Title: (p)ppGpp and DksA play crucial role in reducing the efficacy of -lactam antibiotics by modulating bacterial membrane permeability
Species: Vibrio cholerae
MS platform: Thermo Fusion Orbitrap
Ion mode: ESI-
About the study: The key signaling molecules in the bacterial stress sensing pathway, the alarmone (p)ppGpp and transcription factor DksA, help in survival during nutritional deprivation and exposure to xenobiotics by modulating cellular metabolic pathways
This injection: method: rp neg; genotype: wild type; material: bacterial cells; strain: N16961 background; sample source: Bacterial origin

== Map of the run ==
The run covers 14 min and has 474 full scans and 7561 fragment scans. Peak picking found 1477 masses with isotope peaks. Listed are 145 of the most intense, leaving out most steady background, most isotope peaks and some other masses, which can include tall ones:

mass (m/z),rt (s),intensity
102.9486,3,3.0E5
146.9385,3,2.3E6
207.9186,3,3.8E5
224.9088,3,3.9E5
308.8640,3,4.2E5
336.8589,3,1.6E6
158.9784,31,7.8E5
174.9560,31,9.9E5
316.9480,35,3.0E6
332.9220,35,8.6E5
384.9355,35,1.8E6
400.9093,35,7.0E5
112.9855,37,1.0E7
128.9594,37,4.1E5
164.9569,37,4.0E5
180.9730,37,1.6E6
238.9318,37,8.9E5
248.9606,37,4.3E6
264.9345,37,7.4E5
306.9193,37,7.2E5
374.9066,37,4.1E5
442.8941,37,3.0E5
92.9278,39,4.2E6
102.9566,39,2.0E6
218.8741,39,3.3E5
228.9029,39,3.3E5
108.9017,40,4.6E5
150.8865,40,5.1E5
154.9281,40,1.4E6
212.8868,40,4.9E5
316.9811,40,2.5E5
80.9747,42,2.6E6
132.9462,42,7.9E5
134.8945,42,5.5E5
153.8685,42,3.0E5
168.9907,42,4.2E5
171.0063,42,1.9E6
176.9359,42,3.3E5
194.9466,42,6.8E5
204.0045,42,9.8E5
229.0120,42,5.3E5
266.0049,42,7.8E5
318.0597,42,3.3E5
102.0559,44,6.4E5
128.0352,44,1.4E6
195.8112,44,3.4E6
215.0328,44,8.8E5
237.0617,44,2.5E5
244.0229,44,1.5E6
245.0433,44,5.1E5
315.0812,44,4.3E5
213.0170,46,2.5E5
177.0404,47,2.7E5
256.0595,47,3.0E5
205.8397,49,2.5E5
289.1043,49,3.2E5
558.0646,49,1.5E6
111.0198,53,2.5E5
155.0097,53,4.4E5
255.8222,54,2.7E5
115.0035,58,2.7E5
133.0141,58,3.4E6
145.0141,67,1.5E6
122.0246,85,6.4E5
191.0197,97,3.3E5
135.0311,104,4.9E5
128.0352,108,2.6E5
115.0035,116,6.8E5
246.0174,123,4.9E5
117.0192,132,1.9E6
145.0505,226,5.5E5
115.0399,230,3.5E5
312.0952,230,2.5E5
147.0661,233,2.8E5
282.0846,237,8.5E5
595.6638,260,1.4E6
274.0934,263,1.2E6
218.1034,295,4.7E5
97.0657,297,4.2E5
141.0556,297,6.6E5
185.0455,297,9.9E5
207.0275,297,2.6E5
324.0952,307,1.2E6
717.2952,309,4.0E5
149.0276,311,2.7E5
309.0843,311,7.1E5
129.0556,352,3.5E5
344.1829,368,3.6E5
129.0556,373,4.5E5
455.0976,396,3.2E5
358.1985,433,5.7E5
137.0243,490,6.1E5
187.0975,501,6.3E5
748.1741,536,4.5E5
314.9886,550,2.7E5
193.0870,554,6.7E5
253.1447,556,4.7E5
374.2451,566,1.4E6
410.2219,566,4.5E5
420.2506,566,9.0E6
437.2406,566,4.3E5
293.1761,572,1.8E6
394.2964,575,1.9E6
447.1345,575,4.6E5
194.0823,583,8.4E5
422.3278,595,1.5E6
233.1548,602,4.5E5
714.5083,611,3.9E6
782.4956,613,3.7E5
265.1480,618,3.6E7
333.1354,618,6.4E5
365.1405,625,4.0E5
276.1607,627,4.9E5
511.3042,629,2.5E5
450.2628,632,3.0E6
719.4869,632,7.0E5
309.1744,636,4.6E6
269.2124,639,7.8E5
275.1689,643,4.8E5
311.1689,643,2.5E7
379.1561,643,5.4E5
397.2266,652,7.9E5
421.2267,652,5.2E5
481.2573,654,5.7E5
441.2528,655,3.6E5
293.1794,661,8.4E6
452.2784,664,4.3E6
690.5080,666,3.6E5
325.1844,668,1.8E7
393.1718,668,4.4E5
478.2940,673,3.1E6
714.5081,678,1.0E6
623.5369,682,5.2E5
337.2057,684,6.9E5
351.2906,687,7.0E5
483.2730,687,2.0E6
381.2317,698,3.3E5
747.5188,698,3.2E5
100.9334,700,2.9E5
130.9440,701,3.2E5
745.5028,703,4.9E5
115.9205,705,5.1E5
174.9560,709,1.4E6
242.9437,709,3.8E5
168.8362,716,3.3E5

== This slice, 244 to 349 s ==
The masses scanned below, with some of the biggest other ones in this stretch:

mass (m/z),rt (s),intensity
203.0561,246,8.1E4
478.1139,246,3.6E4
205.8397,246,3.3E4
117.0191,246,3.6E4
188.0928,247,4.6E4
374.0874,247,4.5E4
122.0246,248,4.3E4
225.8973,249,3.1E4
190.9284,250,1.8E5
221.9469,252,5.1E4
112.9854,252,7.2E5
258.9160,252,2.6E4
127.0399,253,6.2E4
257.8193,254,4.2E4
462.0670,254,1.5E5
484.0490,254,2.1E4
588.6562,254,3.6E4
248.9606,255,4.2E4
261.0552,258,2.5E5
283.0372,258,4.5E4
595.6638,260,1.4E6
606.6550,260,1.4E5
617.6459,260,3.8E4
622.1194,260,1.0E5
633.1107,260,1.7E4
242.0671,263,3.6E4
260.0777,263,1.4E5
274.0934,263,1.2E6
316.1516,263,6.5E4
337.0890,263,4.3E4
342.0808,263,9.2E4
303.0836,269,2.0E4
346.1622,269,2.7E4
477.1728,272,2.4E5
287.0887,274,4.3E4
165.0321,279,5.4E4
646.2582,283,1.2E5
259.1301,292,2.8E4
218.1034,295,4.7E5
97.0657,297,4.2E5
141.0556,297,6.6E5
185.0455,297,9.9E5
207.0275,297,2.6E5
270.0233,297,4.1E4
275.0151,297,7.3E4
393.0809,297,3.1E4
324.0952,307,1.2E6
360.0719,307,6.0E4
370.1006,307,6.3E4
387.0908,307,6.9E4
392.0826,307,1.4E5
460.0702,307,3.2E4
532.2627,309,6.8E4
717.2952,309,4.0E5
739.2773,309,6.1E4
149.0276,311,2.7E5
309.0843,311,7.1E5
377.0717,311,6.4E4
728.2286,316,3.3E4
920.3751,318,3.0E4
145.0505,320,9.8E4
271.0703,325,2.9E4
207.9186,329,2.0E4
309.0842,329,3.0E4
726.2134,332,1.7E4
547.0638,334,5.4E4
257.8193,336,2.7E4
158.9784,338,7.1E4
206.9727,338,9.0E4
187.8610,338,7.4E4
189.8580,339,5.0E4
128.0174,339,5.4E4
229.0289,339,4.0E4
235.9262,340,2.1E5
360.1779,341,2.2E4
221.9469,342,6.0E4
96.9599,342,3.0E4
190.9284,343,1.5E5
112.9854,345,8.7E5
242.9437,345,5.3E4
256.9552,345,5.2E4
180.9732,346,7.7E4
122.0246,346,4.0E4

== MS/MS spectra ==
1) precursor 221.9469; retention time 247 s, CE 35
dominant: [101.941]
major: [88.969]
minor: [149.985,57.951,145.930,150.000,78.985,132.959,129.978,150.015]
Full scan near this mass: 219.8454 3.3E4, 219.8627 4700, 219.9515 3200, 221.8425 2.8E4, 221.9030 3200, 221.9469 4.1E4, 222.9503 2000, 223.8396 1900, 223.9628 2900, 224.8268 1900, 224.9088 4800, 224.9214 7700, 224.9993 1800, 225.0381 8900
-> Reads as inorganic or metal-containing ion.

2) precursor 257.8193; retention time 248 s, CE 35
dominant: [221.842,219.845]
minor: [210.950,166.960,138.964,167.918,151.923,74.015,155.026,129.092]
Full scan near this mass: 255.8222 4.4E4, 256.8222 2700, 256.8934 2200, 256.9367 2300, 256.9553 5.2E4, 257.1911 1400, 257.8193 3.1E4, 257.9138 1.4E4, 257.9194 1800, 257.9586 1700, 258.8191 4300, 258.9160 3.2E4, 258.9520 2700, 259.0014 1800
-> Reads as inorganic or metal-containing ion.

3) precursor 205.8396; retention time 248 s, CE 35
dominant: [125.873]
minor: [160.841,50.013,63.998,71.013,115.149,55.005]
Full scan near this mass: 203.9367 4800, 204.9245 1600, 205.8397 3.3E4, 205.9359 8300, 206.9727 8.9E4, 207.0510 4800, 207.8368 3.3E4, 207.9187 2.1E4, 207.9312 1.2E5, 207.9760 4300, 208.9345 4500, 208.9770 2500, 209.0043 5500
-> Reads as inorganic or metal-containing ion. A better scan would help confirm this.

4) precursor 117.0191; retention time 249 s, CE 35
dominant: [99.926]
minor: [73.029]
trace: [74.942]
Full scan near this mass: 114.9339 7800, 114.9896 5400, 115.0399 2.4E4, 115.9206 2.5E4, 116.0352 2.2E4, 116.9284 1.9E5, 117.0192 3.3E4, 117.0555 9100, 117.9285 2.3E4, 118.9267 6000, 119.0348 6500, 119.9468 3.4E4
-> Ion formula probably C4H5O4-. A better scan would help confirm this. Some main peaks are unassigned, so the spectrum may be mixed. The spectrum may be mixed.

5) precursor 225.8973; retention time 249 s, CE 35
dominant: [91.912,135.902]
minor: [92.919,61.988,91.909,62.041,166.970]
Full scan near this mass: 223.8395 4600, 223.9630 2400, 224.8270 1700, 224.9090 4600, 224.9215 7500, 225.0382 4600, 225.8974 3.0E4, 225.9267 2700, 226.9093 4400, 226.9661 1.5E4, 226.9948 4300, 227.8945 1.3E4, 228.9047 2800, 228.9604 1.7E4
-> Reads as inorganic or metal-containing ion.

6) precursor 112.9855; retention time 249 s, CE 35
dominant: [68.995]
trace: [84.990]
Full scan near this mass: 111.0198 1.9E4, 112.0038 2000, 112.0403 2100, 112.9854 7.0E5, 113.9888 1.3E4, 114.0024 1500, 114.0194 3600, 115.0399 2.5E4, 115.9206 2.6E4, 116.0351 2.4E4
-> Tentatively Trifluoroacetic acid, O=C(O)C(F)(F)F (C2HF3O2, [M-H]-).
Chance of each structure for C2HF3O2 [M-H]-: Trifluoroacetic acid, O=C(O)C(F)(F)F (60%) | other (40%)
Peak assignments: 68.995 = CF3-

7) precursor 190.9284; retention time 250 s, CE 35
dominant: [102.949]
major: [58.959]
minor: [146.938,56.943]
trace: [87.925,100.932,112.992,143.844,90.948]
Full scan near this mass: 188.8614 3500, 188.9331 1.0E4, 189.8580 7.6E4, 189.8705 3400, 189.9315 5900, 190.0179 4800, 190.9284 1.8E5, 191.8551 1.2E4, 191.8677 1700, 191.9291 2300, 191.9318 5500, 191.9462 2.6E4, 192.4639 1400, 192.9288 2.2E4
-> Reads as inorganic or metal-containing ion.

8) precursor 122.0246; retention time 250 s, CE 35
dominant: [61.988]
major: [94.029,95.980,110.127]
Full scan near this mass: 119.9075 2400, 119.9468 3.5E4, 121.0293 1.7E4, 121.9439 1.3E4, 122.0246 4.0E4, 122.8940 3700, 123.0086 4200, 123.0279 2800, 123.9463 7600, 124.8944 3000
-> Ion formula probably C6H4NO2-. A better scan would help confirm this. Some main peaks are unassigned, so the spectrum may be mixed.

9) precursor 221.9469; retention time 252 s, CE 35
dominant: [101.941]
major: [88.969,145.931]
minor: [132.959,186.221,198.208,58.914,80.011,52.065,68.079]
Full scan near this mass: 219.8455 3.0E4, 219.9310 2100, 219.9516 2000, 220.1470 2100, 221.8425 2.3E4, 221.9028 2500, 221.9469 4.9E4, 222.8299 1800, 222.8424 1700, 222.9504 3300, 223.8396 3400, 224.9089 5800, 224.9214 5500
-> Reads as inorganic or metal-containing ion.

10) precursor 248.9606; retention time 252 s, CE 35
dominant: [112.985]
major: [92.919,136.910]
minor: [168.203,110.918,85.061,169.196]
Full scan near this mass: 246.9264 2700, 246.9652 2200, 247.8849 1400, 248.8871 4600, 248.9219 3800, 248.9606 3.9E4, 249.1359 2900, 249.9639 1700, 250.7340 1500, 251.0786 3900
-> Reads as inorganic or metal-containing ion. A better scan would help confirm this.

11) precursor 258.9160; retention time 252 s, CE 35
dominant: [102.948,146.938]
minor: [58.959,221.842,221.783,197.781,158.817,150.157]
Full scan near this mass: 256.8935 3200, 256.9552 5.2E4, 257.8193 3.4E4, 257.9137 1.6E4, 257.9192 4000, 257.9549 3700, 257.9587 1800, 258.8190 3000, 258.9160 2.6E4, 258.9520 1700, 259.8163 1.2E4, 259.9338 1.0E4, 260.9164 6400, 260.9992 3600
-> Reads as inorganic or metal-containing ion.

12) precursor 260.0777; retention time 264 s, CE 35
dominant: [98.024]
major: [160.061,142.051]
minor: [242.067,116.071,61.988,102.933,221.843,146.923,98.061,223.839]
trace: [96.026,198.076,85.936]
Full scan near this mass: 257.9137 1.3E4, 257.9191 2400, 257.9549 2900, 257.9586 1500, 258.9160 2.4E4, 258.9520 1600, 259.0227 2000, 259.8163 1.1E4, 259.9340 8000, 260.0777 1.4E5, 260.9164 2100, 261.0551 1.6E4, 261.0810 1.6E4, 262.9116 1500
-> Composition C10H14NO7-; not identified further.
Peak assignments: 242.067 = C10H12NO6- | 198.076 = C9H12NO4- | 160.061 = C6H10NO4- | 142.051 = C6H8NO3- | 116.071 = C5H10NO2- | 98.061 = C5H8NO- | 98.024 = C4H4NO2-

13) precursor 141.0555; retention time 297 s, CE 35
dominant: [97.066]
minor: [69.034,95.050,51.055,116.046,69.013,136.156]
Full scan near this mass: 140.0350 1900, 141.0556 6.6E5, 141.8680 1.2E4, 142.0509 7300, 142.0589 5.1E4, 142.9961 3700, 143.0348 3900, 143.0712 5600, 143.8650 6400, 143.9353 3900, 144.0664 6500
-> Composition C7H9O3-; not identified further.
Peak assignments: 97.066 = C6H9O- | 95.050 = C6H7O- | 69.034 = C4H5O-

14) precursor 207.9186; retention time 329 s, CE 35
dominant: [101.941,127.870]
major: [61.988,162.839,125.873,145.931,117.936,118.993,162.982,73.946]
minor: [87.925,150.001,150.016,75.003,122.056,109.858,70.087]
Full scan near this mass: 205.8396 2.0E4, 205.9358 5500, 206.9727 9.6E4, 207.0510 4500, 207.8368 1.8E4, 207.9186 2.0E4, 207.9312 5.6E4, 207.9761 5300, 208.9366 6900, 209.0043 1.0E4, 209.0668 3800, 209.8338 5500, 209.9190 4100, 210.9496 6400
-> Reads as inorganic or metal-containing ion. The spectrum may be mixed.

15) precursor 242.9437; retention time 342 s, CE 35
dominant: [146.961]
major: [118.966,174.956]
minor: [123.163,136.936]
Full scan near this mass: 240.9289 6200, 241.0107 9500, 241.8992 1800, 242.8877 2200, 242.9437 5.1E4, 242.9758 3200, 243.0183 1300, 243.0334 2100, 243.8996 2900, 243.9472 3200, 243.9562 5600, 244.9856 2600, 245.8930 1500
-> Reads as inorganic or metal-containing ion. A better scan would help confirm this.

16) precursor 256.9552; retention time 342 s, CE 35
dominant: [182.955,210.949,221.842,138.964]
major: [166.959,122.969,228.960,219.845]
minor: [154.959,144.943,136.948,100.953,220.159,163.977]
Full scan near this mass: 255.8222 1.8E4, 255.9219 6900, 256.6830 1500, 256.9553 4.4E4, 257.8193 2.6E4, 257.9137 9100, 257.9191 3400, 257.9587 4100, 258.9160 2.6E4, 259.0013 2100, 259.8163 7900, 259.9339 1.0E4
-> Reads as inorganic or metal-containing ion.

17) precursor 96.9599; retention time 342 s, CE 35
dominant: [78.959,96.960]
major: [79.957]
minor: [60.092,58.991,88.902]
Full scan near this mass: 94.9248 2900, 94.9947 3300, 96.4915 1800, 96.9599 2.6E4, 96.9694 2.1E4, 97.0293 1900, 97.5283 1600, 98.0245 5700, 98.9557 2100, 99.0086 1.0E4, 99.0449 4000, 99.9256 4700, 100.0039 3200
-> Reads as inorganic or metal-containing ion. A better scan would help confirm this. The spectrum may be mixed.

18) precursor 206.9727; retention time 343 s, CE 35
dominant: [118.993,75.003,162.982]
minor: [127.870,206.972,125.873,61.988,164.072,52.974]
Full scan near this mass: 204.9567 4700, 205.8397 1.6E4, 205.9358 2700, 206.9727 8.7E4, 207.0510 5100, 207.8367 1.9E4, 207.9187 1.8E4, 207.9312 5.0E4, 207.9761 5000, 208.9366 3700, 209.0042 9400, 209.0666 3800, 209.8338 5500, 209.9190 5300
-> Reads as inorganic or metal-containing ion.

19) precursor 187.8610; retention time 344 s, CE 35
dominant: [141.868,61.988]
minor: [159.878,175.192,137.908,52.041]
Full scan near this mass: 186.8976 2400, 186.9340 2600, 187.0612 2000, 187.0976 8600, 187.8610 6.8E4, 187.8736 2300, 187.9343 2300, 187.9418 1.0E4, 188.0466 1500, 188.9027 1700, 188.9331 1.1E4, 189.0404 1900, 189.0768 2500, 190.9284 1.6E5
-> Reads as inorganic or metal-containing ion. A better scan would help confirm this.

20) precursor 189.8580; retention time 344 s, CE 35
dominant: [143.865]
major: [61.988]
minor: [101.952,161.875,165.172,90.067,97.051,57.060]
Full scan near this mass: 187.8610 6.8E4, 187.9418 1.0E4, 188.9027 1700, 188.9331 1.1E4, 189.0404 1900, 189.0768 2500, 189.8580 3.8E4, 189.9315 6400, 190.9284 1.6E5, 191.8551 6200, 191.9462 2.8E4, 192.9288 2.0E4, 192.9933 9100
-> Reads as inorganic or metal-containing ion. A better scan would help confirm this.

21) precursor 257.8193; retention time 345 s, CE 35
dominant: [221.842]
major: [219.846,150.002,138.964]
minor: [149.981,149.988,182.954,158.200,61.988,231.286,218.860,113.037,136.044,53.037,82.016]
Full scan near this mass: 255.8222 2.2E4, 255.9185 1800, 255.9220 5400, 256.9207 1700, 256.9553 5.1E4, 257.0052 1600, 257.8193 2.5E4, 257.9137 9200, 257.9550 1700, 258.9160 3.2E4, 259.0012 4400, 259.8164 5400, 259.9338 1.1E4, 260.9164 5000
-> Reads as inorganic or metal-containing ion. A better scan would help confirm this.

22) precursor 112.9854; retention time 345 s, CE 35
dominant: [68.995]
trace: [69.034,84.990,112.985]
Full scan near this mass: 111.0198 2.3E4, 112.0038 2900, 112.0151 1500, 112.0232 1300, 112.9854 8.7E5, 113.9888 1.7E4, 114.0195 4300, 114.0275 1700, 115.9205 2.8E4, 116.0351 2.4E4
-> [M-H]- of C2HF3O2, probably Trifluoroacetic acid, O=C(O)C(F)(F)F. Likely class: Carboxylic acids and derivatives.
Chance of each structure for C2HF3O2 [M-H]-: Trifluoroacetic acid, O=C(O)C(F)(F)F (81%) | other (19%)
Peak assignments: 112.985 = C2F3O2- (precursor) | 68.995 = CF3-

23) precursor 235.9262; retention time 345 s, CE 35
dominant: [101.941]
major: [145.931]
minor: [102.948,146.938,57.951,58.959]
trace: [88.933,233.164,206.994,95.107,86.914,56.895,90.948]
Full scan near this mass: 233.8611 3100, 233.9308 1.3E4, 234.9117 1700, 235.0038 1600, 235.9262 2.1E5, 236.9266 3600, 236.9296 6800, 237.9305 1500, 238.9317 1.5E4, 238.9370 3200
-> Reads as inorganic or metal-containing ion.

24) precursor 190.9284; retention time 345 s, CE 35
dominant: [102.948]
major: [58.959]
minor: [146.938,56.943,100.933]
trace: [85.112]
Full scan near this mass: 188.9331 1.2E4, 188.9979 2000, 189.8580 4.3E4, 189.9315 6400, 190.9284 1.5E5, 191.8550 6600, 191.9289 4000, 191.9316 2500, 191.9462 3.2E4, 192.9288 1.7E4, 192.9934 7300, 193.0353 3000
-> Reads as inorganic or metal-containing ion.

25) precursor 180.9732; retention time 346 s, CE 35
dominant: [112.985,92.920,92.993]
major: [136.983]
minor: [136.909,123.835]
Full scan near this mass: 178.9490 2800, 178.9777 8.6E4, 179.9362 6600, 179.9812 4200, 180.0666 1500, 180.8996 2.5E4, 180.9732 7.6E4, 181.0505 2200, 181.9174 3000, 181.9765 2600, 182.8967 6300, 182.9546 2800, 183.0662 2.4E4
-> [M-H+HCOONa]- of C2HF3O2, probably Trifluoroacetic acid, O=C(O)C(F)(F)F. Another ion of the same compound would help confirm this.
Peak assignments: 136.983 = C2HF3NaO2- | 112.985 = C2F3O2-

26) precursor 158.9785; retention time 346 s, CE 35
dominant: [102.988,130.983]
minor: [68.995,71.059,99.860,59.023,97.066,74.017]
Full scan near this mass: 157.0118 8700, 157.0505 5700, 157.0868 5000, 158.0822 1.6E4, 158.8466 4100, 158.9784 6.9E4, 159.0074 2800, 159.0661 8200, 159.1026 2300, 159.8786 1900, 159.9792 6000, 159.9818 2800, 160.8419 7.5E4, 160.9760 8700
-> Reads as magnesium adduct ion (MgC3H3O6-). A better scan would help confirm this.

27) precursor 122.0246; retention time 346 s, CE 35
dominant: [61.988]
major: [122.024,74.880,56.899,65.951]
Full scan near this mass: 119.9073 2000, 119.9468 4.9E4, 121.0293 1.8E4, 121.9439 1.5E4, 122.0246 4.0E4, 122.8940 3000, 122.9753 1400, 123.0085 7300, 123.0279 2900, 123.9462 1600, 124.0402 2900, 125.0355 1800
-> Reads as inorganic or metal-containing ion.

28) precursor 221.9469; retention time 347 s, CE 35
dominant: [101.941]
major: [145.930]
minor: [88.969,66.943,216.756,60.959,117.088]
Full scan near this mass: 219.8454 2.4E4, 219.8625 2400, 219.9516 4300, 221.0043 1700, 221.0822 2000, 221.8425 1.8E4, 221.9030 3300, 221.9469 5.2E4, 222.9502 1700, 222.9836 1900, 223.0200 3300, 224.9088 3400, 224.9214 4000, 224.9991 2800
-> Reads as inorganic or metal-containing ion.

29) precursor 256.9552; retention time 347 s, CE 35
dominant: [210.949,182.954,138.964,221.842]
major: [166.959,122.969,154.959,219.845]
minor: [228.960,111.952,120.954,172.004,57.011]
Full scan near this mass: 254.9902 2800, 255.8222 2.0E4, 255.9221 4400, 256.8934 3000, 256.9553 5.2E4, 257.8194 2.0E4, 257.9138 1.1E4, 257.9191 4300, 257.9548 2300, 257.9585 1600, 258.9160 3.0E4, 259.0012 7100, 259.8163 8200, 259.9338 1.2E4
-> Reads as inorganic or metal-containing ion.

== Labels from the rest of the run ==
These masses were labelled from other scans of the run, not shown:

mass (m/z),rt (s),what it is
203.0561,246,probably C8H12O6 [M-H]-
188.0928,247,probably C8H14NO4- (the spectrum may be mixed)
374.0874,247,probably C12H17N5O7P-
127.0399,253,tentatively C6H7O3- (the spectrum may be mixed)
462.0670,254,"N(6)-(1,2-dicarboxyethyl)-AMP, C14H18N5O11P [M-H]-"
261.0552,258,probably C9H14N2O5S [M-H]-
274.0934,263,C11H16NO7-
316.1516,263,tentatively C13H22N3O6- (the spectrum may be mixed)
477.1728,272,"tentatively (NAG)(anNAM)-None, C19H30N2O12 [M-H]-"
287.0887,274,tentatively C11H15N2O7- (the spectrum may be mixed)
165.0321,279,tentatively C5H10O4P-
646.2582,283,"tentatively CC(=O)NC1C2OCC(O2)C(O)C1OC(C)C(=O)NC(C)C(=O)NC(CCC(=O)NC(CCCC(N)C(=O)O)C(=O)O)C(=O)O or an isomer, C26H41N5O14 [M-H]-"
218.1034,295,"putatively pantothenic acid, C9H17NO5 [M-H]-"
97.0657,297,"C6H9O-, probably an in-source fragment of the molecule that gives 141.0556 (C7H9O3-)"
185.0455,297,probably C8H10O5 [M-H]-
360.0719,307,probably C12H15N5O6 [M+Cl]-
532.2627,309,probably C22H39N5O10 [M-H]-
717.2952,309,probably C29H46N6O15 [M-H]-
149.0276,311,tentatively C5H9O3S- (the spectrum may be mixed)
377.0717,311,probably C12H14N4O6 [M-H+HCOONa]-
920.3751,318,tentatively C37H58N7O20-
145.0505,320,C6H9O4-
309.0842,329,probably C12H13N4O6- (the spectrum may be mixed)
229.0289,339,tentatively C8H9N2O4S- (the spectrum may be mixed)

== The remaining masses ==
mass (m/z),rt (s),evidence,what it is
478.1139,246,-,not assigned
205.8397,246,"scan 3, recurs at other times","probably an inorganic or metal-containing ion (perhaps background, or a peak's tail)"
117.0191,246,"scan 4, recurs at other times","tentatively C4H5O4- (the spectrum may be mixed) (perhaps background, or a peak's tail)"
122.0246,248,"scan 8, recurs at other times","tentatively C6H4NO2- (the spectrum may be mixed) (perhaps background, or a peak's tail)"
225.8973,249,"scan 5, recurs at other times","probably an inorganic or metal-containing ion (perhaps background, or a peak's tail)"
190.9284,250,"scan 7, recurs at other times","probably an inorganic or metal-containing ion (perhaps background, or a peak's tail)"
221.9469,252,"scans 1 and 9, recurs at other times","probably an inorganic or metal-containing ion (perhaps background, or a peak's tail)"
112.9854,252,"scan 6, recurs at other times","tentatively Trifluoroacetic acid, C2HF3O2 [M-H]-, usually a lab contaminant (perhaps background, or a peak's tail)"
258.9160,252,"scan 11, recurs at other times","probably an inorganic or metal-containing ion (perhaps background, or a peak's tail)"
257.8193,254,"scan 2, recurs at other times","probably an inorganic or metal-containing ion (perhaps background, or a peak's tail)"
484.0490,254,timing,"probably [M+Na-2H]- of the molecule that gives 462.0670 (N(6)-(1,2-dicarboxyethyl)-AMP)"
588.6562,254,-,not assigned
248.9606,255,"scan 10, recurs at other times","probably an inorganic or metal-containing ion (perhaps background, or a peak's tail)"
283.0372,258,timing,probably [M+Na-2H]- of the molecule that gives 261.0552 (C9H14N2O5S)
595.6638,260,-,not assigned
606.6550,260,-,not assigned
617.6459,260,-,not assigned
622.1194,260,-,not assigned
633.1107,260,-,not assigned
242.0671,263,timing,probably [M-H-H2O]- of the molecule that gives 260.0777 (C10H15NO7)
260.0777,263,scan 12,"C10H14NO7-, which with 342.0808 and 242.0671 fits [M-H]- of C10H15NO7"
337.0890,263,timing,probably [M+NO3]- of the molecule that gives 274.0934 (C11H17NO7)
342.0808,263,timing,probably [M-H+CH3COONa]- of the molecule that gives 260.0777 (C10H15NO7)
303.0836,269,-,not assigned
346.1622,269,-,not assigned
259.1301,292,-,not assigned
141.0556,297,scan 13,C7H9O3-
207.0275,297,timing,probably [M+Na-2H]- of the molecule that gives 185.0455 (C8H10O5)
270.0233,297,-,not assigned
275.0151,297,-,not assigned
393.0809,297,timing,probably [2M+Na-2H]- of the molecule that gives 185.0455 (C8H10O5)
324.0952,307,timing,probably [M-H]- of the molecule that gives 360.0719 (C12H15N5O6)
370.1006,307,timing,probably [M+HCOO]- of the molecule that gives 360.0719 (C12H15N5O6)
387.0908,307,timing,probably [M+NO3]- of the molecule that gives 360.0719 (C12H15N5O6)
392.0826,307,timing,probably [M-H+HCOONa]- of the molecule that gives 360.0719 (C12H15N5O6)
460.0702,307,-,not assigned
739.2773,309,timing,probably [M+Na-2H]- of the molecule that gives 717.2952 (C29H46N6O15)
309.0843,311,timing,probably [M-H]- of the molecule that gives 377.0717 (C12H14N4O6)
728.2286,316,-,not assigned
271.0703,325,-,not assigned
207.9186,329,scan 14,probably an inorganic or metal-containing ion
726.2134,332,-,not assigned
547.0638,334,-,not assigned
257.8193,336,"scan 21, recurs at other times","probably an inorganic or metal-containing ion (perhaps background, or a peak's tail)"
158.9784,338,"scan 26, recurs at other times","probably a magnesium adduct ion (perhaps background, or a peak's tail)"
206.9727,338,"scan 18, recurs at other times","probably an inorganic or metal-containing ion (perhaps background, or a peak's tail)"
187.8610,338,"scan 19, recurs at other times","probably an inorganic or metal-containing ion (perhaps background, or a peak's tail)"
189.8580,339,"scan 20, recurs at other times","probably an inorganic or metal-containing ion (perhaps background, or a peak's tail)"
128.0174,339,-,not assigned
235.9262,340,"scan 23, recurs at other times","probably an inorganic or metal-containing ion (perhaps background, or a peak's tail)"
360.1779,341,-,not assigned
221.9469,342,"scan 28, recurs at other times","probably an inorganic or metal-containing ion (perhaps background, or a peak's tail)"
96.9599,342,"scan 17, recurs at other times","probably an inorganic or metal-containing ion (perhaps background, or a peak's tail)"
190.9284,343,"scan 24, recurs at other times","probably an inorganic or metal-containing ion (perhaps background, or a peak's tail)"
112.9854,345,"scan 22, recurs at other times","likely Trifluoroacetic acid, C2HF3O2 [M-H]-, usually a lab contaminant (perhaps background, or a peak's tail)"
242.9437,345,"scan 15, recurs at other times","probably an inorganic or metal-containing ion (perhaps background, or a peak's tail)"
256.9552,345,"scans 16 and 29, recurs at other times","probably an inorganic or metal-containing ion (perhaps background, or a peak's tail)"
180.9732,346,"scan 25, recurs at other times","likely Trifluoroacetic acid, C2HF3O2 [M-H+HCOONa]-, usually a lab contaminant (perhaps background, or a peak's tail)"
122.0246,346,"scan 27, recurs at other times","probably an inorganic or metal-containing ion (perhaps background, or a peak's tail)"

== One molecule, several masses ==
- At 254 s, 2 masses probably come from one molecule, N(6)-(1,2-dicarboxyethyl)-AMP (C14H18N5O11P): 462.0670 [M-H]- and 484.0490 [M+Na-2H]-.
- At 258 s, 2 masses probably come from one molecule, C9H14N2O5S: 261.0552 [M-H]- and 283.0372 [M+Na-2H]-.
- At 263 s, 3 masses probably come from one molecule, C10H15NO7: 260.0777 [M-H]-, 342.0808 [M-H+CH3COONa]- and 242.0671 [M-H-H2O]-.
- At 263 s, 2 masses probably come from one molecule, C11H17NO7: 274.0934 [M-H]- and 337.0890 [M+NO3]-.
- At 297 s, 3 masses probably come from one molecule, C8H10O5: 185.0455 [M-H]-, 207.0275 [M+Na-2H]- and 393.0809 [2M+Na-2H]-.
- At 307 s, 5 masses probably come from one molecule, C12H15N5O6: 360.0719 [M+Cl]-, 324.0952 [M-H]-, 370.1006 [M+HCOO]-, 387.0908 [M+NO3]- and 392.0826 [M-H+HCOONa]-.
- At 309 s, 2 masses probably come from one molecule, C29H46N6O15: 717.2952 [M-H]- and 739.2773 [M+Na-2H]-.
- At 311 s, 2 masses probably come from one molecule, C12H14N4O6: 377.0717 [M-H+HCOONa]- and 309.0843 [M-H]-.